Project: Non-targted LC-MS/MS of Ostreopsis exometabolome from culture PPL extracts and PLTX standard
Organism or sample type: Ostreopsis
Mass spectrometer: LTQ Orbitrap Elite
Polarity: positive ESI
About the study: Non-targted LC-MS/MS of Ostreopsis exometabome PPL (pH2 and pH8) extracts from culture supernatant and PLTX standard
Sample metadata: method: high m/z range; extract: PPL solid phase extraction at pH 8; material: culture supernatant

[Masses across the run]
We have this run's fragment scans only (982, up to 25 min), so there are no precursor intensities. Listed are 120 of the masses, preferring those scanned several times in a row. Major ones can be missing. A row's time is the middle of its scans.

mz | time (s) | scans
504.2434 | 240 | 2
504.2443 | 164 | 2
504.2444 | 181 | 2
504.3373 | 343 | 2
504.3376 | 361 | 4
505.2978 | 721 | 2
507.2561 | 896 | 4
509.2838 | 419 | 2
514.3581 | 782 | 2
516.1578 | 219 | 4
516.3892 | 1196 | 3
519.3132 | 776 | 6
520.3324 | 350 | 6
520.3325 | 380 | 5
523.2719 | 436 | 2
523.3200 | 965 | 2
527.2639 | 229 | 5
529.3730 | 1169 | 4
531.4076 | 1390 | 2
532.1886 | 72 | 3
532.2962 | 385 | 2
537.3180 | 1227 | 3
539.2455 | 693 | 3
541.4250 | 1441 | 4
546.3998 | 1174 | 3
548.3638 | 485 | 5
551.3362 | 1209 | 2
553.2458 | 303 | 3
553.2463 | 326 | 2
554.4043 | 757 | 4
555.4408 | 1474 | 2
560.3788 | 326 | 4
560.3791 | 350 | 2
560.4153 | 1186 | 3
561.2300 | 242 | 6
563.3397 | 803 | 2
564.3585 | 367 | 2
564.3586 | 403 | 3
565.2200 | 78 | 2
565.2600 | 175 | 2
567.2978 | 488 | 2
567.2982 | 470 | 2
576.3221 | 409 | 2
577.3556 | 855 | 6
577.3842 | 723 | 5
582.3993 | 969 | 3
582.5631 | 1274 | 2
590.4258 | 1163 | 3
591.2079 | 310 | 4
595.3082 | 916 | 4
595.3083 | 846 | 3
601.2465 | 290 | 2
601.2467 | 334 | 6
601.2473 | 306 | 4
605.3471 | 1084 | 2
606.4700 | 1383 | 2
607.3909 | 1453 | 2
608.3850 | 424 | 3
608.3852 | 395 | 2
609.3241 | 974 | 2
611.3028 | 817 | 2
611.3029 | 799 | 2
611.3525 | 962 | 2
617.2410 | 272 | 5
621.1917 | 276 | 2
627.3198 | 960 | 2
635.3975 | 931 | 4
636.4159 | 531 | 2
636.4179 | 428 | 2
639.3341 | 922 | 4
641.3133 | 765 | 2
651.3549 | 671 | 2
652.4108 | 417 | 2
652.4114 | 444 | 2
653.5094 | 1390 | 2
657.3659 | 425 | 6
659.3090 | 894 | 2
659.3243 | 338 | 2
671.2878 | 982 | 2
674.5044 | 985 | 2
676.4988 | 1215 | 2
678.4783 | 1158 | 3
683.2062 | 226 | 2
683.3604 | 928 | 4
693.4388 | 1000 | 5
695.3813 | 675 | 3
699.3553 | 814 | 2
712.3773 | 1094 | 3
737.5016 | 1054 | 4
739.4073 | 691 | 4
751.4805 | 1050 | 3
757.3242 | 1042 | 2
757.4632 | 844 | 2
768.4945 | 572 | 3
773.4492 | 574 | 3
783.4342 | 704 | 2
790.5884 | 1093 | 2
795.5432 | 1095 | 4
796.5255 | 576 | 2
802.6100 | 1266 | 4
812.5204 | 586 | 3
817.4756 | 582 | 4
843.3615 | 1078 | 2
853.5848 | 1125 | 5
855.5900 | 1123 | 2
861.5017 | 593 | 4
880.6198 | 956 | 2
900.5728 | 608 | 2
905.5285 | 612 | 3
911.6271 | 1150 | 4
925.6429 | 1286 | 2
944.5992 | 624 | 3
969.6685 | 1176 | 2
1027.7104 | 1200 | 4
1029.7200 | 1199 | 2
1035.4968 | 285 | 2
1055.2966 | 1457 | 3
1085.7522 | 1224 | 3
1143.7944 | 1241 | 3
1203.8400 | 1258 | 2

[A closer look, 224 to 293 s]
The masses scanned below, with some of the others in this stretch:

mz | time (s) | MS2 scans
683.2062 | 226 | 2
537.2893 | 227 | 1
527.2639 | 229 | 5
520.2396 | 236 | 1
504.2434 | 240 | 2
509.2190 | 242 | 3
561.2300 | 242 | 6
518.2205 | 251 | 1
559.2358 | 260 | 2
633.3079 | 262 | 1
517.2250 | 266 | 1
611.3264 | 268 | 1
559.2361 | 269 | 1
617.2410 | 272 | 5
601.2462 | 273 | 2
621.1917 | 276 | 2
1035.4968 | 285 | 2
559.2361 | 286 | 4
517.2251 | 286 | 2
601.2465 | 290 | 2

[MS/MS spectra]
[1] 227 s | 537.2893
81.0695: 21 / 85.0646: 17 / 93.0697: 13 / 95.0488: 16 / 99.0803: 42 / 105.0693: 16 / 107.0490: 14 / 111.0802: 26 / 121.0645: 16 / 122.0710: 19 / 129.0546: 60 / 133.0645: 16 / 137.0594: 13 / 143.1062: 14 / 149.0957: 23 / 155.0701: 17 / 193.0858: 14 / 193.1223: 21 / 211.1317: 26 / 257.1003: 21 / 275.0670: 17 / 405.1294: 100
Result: Fragments with one fitting formula: 129.0546 C6H9O3+, 122.0710 C6H8N3+, 111.0802 C7H11O+, 99.0803 C6H11O+, 81.0695 C6H9+.

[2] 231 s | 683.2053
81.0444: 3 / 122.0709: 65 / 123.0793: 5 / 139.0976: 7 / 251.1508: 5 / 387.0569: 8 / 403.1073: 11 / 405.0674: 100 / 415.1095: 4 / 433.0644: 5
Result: Fragments with one fitting formula: 139.0976 C6H11N4+, 122.0709 C6H8N3+.

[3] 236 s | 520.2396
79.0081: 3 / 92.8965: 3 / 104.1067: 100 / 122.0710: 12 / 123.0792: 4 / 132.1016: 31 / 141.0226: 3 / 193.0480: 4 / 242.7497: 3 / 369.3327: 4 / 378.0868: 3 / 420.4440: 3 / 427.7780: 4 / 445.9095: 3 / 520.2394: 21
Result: Fragments with one fitting formula: 132.1016 C6H14NO2+, 122.0710 C6H8N3+, 104.1067 C5H14NO+.

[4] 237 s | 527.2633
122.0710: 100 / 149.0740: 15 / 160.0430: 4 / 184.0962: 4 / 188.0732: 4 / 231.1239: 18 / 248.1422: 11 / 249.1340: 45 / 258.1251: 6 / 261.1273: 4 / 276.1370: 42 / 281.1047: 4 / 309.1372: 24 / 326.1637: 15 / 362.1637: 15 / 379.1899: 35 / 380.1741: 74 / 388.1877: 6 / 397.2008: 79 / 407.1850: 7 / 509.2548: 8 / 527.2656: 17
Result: Likely formula C23H38N6O6S ([M+H]+, ion C23H39N6O6S+).
Chance of each structure for C23H38N6O6S [M+H]+:
- CC(=C(CCO)SCCNC(=O)CCNC(=O)C(O)C(C)(C)CO)N(C=O)Cc1cnc(C)nc1N (in silico): 0.10
- none of these: 0.90

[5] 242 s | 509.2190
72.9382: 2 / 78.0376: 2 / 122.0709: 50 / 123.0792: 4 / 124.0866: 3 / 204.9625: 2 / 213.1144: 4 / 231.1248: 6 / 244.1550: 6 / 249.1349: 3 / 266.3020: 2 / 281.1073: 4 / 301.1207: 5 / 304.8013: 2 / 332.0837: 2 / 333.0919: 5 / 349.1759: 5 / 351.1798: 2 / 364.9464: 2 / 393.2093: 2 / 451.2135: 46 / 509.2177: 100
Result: Fragments with one fitting formula: 124.0866 C6H10N3+, 122.0709 C6H8N3+.

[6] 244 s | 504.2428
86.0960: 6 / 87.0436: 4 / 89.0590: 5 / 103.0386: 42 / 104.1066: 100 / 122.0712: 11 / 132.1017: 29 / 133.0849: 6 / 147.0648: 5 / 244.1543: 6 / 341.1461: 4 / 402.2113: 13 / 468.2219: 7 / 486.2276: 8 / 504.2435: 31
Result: Ion formula probably C23H38NO11+.

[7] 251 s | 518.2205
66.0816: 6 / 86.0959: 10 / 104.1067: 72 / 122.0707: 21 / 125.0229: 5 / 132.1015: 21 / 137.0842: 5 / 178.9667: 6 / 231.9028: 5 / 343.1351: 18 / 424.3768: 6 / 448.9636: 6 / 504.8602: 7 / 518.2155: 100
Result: Fragments with one fitting formula: 122.0707 C6H8N3+, 104.1067 C5H14NO+, 86.0959 C5H12N+.

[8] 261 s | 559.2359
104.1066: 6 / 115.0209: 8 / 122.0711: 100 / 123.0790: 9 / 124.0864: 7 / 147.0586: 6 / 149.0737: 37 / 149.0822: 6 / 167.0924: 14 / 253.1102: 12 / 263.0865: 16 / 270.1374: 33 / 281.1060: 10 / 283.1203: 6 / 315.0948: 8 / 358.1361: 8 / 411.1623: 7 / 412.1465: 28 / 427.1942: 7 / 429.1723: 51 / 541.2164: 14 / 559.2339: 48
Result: Assigned product ions: 429.1723 C17H29N6O3S2+, 412.1465 C17H26N5O3S2+, 149.0737 C5H13N2OS+, 122.0711 C6H8N3+. Likely formula C23H38N6O6S2 ([M+H]+, ion C23H39N6O6S2+).
Chance of each structure for C23H38N6O6S2 [M+H]+:
- CC(=C(CCO)SSCCNC(=O)CCNC(=O)C(O)C(C)(C)CO)N(C=O)Cc1cnc(C)nc1N (in silico): 0.10
- none of these: 0.90

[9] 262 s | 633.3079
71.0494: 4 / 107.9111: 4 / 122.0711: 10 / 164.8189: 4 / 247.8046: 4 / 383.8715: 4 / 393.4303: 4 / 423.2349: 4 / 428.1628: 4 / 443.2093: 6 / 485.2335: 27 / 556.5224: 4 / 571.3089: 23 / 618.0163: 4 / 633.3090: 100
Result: Fragments with one fitting formula: 122.0711 C6H8N3+, 71.0494 C4H7O+.

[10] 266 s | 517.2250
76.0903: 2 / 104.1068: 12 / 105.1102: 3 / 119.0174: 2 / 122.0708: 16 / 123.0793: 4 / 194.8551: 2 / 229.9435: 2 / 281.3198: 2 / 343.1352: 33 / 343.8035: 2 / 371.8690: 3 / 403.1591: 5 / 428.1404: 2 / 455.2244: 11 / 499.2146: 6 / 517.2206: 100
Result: Mass differences fit H2O to 499.2146. Fragments with one fitting formula: 122.0708 C6H8N3+, 104.1068 C5H14NO+. Tentative formulas, best first: C26H31F2N4O5+ 0.16.

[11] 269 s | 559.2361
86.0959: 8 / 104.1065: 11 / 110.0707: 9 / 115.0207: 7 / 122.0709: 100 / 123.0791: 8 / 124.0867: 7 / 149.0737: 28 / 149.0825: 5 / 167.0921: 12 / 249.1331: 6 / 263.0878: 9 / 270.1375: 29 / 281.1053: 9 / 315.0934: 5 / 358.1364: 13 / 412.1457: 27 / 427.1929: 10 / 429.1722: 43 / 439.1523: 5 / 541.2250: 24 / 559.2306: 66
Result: Mass differences fit H2O to 541.2250. Fragments with one fitting formula: 124.0867 C6H10N3+, 122.0709 C6H8N3+, 110.0707 C5H8N3+, 104.1065 C5H14NO+, 86.0959 C5H12N+.

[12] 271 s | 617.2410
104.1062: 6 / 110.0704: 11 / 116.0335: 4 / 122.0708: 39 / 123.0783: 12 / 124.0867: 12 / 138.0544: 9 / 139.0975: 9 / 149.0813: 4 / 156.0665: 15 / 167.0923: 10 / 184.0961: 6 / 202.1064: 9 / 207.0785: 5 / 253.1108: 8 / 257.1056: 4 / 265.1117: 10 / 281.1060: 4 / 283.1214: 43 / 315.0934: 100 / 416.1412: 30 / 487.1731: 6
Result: Fragments with one fitting formula: 139.0975 C6H11N4+, 124.0867 C6H10N3+, 122.0708 C6H8N3+, 110.0704 C5H8N3+, 104.1062 C5H14NO+.

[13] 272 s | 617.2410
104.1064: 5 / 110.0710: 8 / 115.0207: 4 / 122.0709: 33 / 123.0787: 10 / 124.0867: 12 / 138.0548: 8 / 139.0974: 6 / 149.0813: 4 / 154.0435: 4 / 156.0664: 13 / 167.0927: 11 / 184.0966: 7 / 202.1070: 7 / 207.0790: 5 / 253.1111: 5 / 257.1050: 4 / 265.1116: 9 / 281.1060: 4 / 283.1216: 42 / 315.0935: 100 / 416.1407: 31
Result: Fragments with one fitting formula: 139.0974 C6H11N4+, 138.0548 C7H8NO2+, 124.0867 C6H10N3+, 122.0709 C6H8N3+, 110.0710 C5H8N3+.

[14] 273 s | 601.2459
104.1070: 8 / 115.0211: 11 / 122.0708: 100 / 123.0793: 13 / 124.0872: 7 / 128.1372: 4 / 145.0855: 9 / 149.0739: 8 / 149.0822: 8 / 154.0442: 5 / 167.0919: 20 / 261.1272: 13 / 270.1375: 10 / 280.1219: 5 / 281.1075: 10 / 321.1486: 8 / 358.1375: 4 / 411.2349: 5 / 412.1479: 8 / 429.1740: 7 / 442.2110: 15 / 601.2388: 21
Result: Assigned ions: 442.2110 C19H32N5O5S+, 122.0708 C6H8N3+, 115.0211 C5H7OS+. Ion formula probably C25H41N6O7S2+.

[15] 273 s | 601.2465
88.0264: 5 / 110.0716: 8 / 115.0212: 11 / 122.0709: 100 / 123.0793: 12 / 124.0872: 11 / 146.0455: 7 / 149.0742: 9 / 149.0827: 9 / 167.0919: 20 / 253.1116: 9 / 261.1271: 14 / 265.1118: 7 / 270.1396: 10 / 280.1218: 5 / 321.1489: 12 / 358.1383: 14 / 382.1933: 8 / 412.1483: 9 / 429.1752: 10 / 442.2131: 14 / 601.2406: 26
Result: Ion formula probably C25H41N6O7S2+.

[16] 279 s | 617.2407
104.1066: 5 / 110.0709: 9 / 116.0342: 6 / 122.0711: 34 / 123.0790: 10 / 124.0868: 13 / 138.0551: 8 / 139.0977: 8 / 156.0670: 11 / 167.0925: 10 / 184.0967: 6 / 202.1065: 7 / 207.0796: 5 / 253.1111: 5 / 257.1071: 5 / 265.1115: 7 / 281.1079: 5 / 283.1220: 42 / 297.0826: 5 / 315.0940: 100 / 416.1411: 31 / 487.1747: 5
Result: Fragments with one fitting formula: 138.0551 C7H8NO2+, 124.0868 C6H10N3+, 122.0711 C6H8N3+, 116.0342 C4H6NO3+, 110.0709 C5H8N3+.

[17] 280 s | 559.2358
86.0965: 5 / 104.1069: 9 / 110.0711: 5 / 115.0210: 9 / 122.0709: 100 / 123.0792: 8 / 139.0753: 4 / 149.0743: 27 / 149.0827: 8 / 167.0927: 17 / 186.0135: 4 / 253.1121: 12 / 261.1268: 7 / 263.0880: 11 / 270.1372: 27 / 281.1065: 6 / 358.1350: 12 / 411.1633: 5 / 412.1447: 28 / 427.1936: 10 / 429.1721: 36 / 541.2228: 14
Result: Mass differences fit H2O to 541.2228, C5H8O4 to 427.1936. Fragments: 429.1721 C17H29N6O3S2+, 122.0709 C6H8N3+. Likely formula C23H38N6O6S2 ([M+H]+, ion C23H39N6O6S2+).
Chance of each structure for C23H38N6O6S2 [M+H]+:
- CC(=C(CCO)SSCCNC(=O)CCNC(=O)C(O)C(C)(C)CO)N(C=O)Cc1cnc(C)nc1N (in silico): 0.10
- none of these: 0.90

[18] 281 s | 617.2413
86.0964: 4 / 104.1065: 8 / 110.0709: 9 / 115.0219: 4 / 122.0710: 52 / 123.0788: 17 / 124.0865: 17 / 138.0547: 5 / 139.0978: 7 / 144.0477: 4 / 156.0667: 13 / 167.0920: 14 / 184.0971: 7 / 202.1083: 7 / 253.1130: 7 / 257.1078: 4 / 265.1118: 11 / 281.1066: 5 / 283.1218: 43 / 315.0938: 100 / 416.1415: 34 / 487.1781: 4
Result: Fragments with one fitting formula: 124.0865 C6H10N3+, 122.0710 C6H8N3+, 110.0709 C5H8N3+, 104.1065 C5H14NO+.

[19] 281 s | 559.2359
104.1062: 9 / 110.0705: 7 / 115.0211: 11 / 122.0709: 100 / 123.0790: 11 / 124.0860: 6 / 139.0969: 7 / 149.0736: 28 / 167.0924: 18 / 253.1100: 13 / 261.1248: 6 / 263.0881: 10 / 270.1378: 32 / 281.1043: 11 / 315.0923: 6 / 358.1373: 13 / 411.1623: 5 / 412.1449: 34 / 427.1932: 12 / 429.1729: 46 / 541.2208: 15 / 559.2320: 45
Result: Mass differences fit C5H8O4 to 427.1932. Fragments: 429.1729 C17H29N6O3S2+, 122.0709 C6H8N3+. Likely formula C23H38N6O6S2 ([M+H]+, ion C23H39N6O6S2+).
Chance of each structure for C23H38N6O6S2 [M+H]+:
- CC(=C(CCO)SSCCNC(=O)CCNC(=O)C(O)C(C)(C)CO)N(C=O)Cc1cnc(C)nc1N (in silico): 0.10
- none of these: 0.90

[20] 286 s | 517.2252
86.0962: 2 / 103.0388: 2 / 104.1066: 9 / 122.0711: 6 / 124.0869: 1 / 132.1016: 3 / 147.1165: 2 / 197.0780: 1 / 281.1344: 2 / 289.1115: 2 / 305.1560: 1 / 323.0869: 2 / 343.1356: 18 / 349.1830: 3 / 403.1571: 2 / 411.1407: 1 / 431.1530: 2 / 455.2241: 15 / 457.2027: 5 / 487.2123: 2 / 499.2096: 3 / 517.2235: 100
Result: Mass differences fit C2H4O2 to 457.2027. Fragments with one fitting formula: 147.1165 C11H15+, 132.1016 C6H14NO2+, 122.0711 C6H8N3+, 104.1066 C5H14NO+, 86.0962 C5H12N+.

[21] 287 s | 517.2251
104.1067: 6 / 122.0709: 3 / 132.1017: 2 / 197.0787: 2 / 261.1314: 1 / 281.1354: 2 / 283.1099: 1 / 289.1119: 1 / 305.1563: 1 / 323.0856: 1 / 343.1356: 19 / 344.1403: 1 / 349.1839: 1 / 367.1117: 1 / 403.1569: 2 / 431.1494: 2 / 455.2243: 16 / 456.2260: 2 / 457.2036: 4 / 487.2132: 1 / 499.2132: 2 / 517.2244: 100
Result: Mass differences fit C2H4O2 to 457.2036. Fragments with one fitting formula: 132.1017 C6H14NO2+, 122.0709 C6H8N3+, 104.1067 C5H14NO+.

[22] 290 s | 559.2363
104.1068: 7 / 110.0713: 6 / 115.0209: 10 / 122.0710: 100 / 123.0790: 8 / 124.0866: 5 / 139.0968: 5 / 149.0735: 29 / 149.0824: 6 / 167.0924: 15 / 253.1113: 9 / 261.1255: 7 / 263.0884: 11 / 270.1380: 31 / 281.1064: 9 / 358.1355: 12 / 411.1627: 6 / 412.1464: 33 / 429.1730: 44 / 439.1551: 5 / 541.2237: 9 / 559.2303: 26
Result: Likely formula C23H38N6O6S2 ([M+H]+, ion C23H39N6O6S2+).
Chance of each structure for C23H38N6O6S2 [M+H]+:
- CC(=C(CCO)SSCCNC(=O)CCNC(=O)C(O)C(C)(C)CO)N(C=O)Cc1cnc(C)nc1N (in silico): 0.10
- none of these: 0.90

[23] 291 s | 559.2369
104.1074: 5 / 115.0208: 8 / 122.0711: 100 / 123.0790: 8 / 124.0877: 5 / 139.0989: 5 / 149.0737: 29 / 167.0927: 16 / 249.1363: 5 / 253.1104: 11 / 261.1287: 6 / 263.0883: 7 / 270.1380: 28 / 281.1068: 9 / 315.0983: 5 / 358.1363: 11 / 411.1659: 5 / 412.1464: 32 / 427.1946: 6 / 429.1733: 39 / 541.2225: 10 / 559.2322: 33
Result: Peaks explained: 429.1733 C17H29N6O3S2+, 122.0711 C6H8N3+. Likely formula C23H38N6O6S2 ([M+H]+, ion C23H39N6O6S2+).
Chance of each structure for C23H38N6O6S2 [M+H]+:
- CC(=C(CCO)SSCCNC(=O)CCNC(=O)C(O)C(C)(C)CO)N(C=O)Cc1cnc(C)nc1N (in silico): 0.10
- none of these: 0.90

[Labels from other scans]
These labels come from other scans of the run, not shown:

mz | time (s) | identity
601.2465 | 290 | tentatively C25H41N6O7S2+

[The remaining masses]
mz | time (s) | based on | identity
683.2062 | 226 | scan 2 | not assigned
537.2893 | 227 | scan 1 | not assigned
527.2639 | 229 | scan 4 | probably C23H38N6O6S [M+H]+
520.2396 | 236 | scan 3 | not assigned
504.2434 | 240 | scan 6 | tentatively C23H38NO11+
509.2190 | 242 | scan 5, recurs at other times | not assigned (perhaps background, or a peak's tail)
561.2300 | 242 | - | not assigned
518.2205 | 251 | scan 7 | not assigned
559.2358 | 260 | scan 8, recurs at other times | probably C23H38N6O6S2 [M+H]+ (perhaps background, or a peak's tail)
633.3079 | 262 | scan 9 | not assigned
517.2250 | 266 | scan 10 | not assigned
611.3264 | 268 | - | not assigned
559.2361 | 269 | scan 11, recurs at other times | not assigned (perhaps background, or a peak's tail)
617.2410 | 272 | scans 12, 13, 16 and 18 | not assigned
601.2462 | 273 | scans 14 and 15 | tentatively C25H41N6O7S2+
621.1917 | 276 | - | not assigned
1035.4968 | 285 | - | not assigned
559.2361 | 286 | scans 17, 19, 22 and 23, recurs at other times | probably C23H38N6O6S2 [M+H]+ (perhaps background, or a peak's tail)
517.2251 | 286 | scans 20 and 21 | not assigned